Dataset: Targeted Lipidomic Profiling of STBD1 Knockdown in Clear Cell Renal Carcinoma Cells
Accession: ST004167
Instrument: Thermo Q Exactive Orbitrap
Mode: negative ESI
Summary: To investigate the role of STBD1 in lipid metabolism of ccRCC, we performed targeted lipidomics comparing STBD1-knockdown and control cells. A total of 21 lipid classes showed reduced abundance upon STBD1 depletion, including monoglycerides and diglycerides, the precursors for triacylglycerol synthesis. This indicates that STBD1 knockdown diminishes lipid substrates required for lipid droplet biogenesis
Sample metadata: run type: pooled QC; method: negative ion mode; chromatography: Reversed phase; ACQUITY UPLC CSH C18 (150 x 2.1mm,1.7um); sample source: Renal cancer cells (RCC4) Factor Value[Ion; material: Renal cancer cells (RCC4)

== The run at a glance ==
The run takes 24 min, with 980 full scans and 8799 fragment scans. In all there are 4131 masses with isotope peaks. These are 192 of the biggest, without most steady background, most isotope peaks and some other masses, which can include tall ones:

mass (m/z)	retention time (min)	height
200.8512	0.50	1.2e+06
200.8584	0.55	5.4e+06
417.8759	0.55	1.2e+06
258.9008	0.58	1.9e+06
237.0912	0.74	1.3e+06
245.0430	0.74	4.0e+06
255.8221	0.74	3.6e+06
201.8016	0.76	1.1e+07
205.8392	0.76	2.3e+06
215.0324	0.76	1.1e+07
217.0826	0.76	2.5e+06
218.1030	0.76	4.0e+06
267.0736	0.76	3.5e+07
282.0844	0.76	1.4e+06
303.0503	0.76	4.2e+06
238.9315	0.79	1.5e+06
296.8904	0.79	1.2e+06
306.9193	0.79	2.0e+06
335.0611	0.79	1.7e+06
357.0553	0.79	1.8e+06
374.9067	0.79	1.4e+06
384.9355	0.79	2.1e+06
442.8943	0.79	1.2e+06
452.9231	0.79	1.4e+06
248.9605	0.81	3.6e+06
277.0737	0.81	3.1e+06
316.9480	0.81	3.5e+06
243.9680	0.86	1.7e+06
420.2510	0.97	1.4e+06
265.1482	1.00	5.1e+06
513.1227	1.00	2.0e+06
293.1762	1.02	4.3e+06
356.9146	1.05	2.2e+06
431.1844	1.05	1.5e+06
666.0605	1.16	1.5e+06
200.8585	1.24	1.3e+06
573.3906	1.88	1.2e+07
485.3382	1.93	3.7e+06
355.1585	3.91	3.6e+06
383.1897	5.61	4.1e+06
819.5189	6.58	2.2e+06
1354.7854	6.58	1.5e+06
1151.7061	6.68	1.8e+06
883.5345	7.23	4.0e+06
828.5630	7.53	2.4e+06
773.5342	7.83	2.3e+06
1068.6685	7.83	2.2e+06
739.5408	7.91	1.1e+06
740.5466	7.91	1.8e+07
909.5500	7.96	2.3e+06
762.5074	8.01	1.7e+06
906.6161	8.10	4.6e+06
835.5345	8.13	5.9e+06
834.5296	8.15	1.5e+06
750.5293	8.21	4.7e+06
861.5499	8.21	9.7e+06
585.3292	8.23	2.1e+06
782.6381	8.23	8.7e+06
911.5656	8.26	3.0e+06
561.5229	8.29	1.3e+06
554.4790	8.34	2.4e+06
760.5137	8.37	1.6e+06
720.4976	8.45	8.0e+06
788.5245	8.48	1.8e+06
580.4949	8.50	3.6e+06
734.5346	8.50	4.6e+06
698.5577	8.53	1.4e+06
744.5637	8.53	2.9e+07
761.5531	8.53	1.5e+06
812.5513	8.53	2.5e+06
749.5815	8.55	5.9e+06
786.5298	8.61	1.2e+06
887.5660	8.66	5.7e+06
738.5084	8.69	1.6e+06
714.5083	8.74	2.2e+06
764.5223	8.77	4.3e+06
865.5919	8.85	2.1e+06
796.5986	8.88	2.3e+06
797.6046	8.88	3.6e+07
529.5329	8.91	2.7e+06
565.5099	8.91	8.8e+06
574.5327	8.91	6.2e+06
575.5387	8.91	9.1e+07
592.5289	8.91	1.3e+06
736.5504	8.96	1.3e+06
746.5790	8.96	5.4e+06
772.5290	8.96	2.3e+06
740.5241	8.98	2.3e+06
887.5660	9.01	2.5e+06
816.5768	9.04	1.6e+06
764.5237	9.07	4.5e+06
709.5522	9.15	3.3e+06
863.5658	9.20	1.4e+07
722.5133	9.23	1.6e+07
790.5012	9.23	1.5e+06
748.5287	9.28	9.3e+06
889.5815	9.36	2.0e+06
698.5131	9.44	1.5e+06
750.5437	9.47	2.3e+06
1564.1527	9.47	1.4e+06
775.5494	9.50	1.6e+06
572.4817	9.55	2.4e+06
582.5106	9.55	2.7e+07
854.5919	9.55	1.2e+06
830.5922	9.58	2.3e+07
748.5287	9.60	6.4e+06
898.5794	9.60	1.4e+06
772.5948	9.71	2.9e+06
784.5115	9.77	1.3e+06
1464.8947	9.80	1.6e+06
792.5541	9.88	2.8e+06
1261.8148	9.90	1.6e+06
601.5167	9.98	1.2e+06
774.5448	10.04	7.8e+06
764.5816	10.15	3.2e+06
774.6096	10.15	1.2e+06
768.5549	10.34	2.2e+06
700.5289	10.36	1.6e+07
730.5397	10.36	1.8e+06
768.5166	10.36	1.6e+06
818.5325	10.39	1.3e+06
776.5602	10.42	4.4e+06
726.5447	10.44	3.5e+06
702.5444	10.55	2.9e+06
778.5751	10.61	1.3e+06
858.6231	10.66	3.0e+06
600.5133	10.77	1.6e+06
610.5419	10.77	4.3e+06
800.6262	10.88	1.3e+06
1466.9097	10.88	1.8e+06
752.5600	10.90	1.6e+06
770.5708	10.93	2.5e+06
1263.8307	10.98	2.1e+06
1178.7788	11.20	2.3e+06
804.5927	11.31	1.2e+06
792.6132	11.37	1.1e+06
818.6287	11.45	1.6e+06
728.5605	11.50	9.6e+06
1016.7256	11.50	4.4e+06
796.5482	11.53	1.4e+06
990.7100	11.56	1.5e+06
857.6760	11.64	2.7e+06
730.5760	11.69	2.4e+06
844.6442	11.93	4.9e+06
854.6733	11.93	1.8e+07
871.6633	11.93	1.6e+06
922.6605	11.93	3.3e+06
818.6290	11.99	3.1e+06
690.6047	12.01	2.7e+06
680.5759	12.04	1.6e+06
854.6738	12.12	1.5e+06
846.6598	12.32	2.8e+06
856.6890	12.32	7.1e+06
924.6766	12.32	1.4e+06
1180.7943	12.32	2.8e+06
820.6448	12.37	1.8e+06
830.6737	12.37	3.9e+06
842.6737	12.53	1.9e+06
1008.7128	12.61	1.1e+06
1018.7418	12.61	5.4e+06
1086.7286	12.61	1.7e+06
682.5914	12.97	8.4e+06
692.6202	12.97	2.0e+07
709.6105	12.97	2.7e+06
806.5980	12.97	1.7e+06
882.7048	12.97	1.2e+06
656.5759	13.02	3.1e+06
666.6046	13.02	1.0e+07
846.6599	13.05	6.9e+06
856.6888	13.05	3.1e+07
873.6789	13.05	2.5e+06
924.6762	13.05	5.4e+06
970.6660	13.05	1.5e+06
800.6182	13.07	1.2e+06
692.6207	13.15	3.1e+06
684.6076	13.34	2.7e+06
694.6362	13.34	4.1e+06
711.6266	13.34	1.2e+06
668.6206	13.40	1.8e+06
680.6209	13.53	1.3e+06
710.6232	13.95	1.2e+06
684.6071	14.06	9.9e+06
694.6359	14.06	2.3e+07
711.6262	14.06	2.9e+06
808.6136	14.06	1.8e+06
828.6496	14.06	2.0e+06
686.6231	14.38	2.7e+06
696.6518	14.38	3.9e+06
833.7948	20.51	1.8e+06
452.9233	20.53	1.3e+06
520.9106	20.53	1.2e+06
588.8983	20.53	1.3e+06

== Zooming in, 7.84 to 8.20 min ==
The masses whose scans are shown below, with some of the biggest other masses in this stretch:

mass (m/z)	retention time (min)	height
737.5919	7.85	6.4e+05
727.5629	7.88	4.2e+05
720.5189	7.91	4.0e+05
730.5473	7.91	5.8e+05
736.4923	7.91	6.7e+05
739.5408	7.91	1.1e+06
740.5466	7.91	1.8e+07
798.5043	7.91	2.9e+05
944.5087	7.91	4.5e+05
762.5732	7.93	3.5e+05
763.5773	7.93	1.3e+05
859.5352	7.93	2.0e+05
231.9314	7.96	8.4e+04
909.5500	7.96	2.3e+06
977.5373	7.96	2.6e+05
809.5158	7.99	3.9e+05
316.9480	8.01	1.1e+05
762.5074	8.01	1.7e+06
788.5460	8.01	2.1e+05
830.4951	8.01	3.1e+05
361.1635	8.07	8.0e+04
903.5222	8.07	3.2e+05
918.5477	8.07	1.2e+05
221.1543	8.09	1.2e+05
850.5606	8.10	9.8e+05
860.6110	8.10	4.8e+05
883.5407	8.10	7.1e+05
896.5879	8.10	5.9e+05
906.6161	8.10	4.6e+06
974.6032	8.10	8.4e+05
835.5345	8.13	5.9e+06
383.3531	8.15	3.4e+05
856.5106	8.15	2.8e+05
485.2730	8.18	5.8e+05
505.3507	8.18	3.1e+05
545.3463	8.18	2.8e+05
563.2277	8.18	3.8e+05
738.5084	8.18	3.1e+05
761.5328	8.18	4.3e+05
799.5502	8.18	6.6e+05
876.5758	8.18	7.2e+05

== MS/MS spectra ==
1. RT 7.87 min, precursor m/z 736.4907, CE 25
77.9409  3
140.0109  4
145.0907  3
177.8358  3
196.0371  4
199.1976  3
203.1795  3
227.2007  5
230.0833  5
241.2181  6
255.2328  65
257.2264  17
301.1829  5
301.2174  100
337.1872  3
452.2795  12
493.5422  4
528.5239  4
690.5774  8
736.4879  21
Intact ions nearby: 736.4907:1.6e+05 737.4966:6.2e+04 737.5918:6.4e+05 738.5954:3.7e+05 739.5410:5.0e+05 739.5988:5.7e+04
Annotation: The fragments point to phosphatidylethanolamine: PE 16:0_20:5, C41H72NO8P, [M-H]-.
Assigned peaks: 140.0109 C2H7NO4P-; 227.2007 C14H27O2-; 241.2181 C15H29O2-; 255.2328 C16H31O2-; 257.2264 C19H29-; 301.2174 C20H29O2-; 736.4879 C41H71NO8P- precursor

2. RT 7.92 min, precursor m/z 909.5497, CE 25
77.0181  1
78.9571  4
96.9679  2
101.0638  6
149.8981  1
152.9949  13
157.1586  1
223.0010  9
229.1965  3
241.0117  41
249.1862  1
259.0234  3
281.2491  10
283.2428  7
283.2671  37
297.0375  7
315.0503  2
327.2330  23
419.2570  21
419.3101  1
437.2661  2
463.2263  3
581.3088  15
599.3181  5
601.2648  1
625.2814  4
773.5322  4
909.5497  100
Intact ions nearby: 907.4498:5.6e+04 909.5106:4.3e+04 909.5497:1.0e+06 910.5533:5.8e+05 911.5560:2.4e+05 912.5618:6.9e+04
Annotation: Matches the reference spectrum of PI 40:6: C49H83O13P, ion [M-H]-.
Assigned peaks: 152.9949 C3H6O5P-; 223.0010 C6H8O7P-; 229.1965 C17H25-; 241.0117 C6H10O8P-; 297.0375 C9H14O9P-; 315.0503 C16H11O7-; 327.2330 C22H31O2-; 419.2570 C21H40O6P-; 437.2661 C21H42O7P-; 581.3088 C27H50O11P-; 909.5497 C49H82O13P- precursor

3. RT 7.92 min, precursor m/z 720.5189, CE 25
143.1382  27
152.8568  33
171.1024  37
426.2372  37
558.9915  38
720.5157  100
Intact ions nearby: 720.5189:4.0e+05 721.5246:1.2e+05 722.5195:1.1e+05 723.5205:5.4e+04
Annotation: Ion formula probably C38H75NO9P-.

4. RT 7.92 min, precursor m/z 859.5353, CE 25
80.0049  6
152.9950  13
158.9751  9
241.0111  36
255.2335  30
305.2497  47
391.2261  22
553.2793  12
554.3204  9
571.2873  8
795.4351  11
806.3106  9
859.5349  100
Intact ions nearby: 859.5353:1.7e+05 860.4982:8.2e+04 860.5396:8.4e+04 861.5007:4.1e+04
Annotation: phosphatidylinositol; PI 16:0_20:3; C45H81O13P; [M-H]-.
Assigned peaks: 152.9950 C3H6O5P-; 241.0111 C6H10O8P-; 255.2335 C16H31O2-; 391.2261 C19H36O6P-; 553.2793 C25H46O11P-; 571.2873 C25H48O12P-; 859.5349 C45H80O13P- precursor

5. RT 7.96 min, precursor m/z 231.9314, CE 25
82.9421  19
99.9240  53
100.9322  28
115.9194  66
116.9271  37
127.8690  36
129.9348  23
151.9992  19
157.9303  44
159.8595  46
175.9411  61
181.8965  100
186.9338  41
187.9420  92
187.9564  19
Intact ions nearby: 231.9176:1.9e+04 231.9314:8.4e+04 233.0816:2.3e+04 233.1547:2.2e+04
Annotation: Reads as inorganic or metal-containing ion. Estimated probability 0.80.

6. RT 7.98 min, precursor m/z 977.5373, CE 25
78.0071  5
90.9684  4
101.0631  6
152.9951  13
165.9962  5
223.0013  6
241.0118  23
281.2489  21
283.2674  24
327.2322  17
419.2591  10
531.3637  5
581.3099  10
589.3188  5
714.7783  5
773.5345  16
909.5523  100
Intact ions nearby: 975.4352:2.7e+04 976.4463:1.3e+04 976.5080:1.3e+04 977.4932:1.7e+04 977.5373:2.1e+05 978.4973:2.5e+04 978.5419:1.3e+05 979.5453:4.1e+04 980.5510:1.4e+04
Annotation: Appears at about the same time as scan 2, and together they fit one molecule, C49H83O13P, as [M-H]- there and [M-H+HCOONa]- here. The ion is then C50H83NaO15P-.

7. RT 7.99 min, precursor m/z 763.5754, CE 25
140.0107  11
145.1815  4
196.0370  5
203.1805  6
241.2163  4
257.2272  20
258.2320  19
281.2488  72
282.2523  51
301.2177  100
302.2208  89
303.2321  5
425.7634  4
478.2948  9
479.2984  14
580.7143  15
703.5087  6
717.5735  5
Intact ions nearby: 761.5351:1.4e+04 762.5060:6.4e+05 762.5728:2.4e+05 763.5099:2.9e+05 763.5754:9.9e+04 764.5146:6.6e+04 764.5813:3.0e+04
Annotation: Probably HexCer 34:0;O3, C40H79NO9, as [M+HCOO]-. What was isolated is the M+1 isotope of that ion. Estimated probability 0.73. The spectrum may be mixed.

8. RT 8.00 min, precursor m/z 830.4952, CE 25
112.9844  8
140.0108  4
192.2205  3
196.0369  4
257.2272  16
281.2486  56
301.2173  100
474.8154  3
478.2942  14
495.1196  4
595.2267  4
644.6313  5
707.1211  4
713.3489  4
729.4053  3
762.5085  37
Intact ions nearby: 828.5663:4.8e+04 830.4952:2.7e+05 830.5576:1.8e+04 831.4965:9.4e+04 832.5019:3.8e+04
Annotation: Lipid PE 38:6 (C43H74NO8P, [M-H+HCOONa]-); chains and positions are not fixed. Another ion of the same compound would help confirm this. Estimated probability 0.92.
Assigned peaks: 257.2272 C19H29-; 281.2486 C18H33O2-; 301.2173 C20H29O2-; 762.5085 C43H73NO8P- loss of CHNaO2

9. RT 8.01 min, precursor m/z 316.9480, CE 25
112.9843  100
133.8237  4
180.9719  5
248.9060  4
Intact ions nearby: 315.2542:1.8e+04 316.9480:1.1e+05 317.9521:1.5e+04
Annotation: Reads as inorganic or metal-containing ion. Estimated probability 0.80.

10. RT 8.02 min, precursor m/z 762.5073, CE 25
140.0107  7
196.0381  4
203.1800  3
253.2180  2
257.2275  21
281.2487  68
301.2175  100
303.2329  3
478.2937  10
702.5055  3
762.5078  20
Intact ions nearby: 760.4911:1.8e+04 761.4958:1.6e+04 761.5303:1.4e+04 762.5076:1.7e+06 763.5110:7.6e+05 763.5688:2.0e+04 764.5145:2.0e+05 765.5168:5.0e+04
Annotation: Appears at about the same time as scan 8, and the two masses fit one molecule, C43H74NO8P, as [M-H+HCOONa]- there and [M-H]- here. phosphatidylethanolamine; PE 18:1_20:5; C43H74NO8P; [M-H]-.
Assigned peaks: 196.0381 C5H11NO5P-; 257.2275 C19H29-; 281.2487 C18H33O2-; 301.2175 C20H29O2-; 478.2937 C23H45NO7P-; 762.5078 C43H73NO8P- precursor

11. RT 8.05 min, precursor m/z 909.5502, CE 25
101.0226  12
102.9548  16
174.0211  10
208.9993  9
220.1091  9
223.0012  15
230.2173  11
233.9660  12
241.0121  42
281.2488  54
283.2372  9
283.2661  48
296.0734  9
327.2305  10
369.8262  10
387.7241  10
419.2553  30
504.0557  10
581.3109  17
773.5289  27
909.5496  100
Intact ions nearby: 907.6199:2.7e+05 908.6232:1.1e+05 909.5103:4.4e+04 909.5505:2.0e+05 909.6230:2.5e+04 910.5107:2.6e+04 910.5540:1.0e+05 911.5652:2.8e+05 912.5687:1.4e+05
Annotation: Ion C49H82O13P-, likely [M-H]- of C49H83O13P; structure open.

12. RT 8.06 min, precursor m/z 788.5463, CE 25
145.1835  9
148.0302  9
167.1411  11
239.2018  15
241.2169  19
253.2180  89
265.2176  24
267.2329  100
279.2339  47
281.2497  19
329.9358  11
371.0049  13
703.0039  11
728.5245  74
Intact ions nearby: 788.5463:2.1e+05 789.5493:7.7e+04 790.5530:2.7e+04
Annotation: phosphatidylcholine; PC 16:1_17:1; C41H78NO8P; [M+HCOO]-.
Assigned peaks: 239.2018 C15H27O2-; 241.2169 C15H29O2-; 253.2180 C16H29O2-; 265.2176 C17H29O2-; 267.2329 C17H31O2-; 728.5245 C40H75NO8P- loss of C2H4O2

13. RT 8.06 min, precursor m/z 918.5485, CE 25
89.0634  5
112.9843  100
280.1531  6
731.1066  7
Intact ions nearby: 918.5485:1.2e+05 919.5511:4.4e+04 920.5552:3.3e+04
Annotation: Ion formula probably C48H82NNaO12P-. Another ion of the same compound would help confirm this.

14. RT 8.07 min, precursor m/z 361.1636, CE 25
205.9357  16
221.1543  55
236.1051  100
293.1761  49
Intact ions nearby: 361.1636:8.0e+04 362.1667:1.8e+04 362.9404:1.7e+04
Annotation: Ion C18H26NaO6-, likely [M-H+HCOONa]- of C17H26O4; structure open. Another ion of the same compound would help confirm this. Estimated probability 0.84.
Assigned peaks: 221.1543 C14H21O2- loss of C4H5NaO4; 236.1051 C13H16O4-•; 293.1761 C17H25O4- loss of CHNaO2

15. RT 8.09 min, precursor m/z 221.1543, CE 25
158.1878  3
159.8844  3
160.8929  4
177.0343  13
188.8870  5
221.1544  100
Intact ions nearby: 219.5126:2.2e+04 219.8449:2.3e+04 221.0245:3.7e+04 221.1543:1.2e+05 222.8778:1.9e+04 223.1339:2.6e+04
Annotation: Ion formula probably C14H21O2-. Possibly formed in the source.

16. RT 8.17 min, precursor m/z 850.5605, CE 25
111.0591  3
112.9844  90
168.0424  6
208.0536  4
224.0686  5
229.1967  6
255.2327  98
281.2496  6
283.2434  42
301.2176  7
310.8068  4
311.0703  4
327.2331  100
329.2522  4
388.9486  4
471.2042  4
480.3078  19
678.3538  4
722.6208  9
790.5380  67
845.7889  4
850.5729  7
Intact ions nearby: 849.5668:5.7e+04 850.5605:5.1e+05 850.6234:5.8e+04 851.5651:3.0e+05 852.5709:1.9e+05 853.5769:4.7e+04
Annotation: Fragments are those of a phosphatidylcholine. Mass fits PC 16:0_22:6, C46H80NO8P, as [M+HCOO]-.
Assigned peaks: 168.0424 C4H11NO4P-; 224.0686 C7H15NO5P-; 229.1967 C17H25-; 255.2327 C16H31O2-; 283.2434 C21H31-; 301.2176 C20H29O2-; 327.2331 C22H31O2-; 480.3078 C27H44O7-•; 790.5380 C45H77NO8P- loss of C2H4O2

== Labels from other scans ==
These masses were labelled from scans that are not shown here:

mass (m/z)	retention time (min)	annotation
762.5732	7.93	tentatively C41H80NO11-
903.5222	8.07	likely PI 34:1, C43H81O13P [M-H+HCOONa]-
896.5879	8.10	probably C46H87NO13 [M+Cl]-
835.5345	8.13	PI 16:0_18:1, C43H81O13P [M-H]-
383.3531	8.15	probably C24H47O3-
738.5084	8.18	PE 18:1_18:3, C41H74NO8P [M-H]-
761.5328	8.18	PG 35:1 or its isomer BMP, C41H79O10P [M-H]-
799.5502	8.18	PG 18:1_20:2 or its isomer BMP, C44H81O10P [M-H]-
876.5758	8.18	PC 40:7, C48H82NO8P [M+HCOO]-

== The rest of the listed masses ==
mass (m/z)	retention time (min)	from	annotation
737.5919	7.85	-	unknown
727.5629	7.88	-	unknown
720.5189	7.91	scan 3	tentatively C38H75NO9P-
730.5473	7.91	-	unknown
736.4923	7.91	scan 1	PE 16:0_20:5, C41H72NO8P [M-H]-
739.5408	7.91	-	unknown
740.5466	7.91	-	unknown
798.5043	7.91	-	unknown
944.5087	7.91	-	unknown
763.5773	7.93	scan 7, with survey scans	probably an isotope peak of 762.5732
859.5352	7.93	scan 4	PI 16:0_20:3, C45H81O13P [M-H]-
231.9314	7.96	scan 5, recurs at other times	probably an inorganic or metal-containing ion (perhaps background, or a peak's tail)
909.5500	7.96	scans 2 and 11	putatively PI 40:6, C49H83O13P [M-H]-
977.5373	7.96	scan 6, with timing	probably [M-H+HCOONa]- of the molecule that gives 909.5500 (putatively PI 40:6)
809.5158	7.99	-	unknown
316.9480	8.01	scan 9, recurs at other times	probably an inorganic or metal-containing ion (perhaps background, or a peak's tail)
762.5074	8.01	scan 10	PE 18:1_20:5, C43H74NO8P [M-H]-
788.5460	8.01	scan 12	PC 16:1_17:1, C41H78NO8P [M+HCOO]-
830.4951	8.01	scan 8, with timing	probably [M-H+HCOONa]- of the molecule that gives 762.5074 (PE 18:1_20:5)
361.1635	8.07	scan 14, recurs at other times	probably C17H26O4 [M-H+HCOONa]- (perhaps background, or a peak's tail)
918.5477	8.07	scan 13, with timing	probably [M+HCOO+HCOONa]- of the molecule that gives 850.5606 (PC 16:0_22:6)
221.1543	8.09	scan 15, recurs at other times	tentatively C14H21O2- (perhaps background, or a peak's tail)
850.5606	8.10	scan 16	PC 16:0_22:6, C46H80NO8P [M+HCOO]-
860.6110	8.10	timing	probably [M-H]- of the molecule that gives 896.5879 (C46H87NO13)
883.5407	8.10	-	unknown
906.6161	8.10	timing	probably [M+HCOO]- of the molecule that gives 896.5879 (C46H87NO13)
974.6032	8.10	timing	probably [M+CF3COO]- of the molecule that gives 896.5879 (C46H87NO13)
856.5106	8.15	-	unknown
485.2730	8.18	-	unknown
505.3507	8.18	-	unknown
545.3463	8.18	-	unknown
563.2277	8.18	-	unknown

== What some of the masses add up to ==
- At 7.96 min, 2 masses probably come from one molecule, putatively PI 40:6 (C49H83O13P): 909.5500 [M-H]- and 977.5373 [M-H+HCOONa]-.
- At 8.01 min, 2 masses probably come from one molecule, PE 18:1_20:5 (C43H74NO8P): 762.5074 [M-H]- and 830.4951 [M-H+HCOONa]-.
- At 8.10 min, 2 masses probably come from one molecule, PC 16:0_22:6 (C46H80NO8P): 850.5606 [M+HCOO]- and 918.5477 [M+HCOO+HCOONa]-.
- At 8.10 min, 4 masses probably come from one molecule, C46H87NO13: 896.5879 [M+Cl]-, 860.6110 [M-H]-, 906.6161 [M+HCOO]- and 974.6032 [M+CF3COO]-.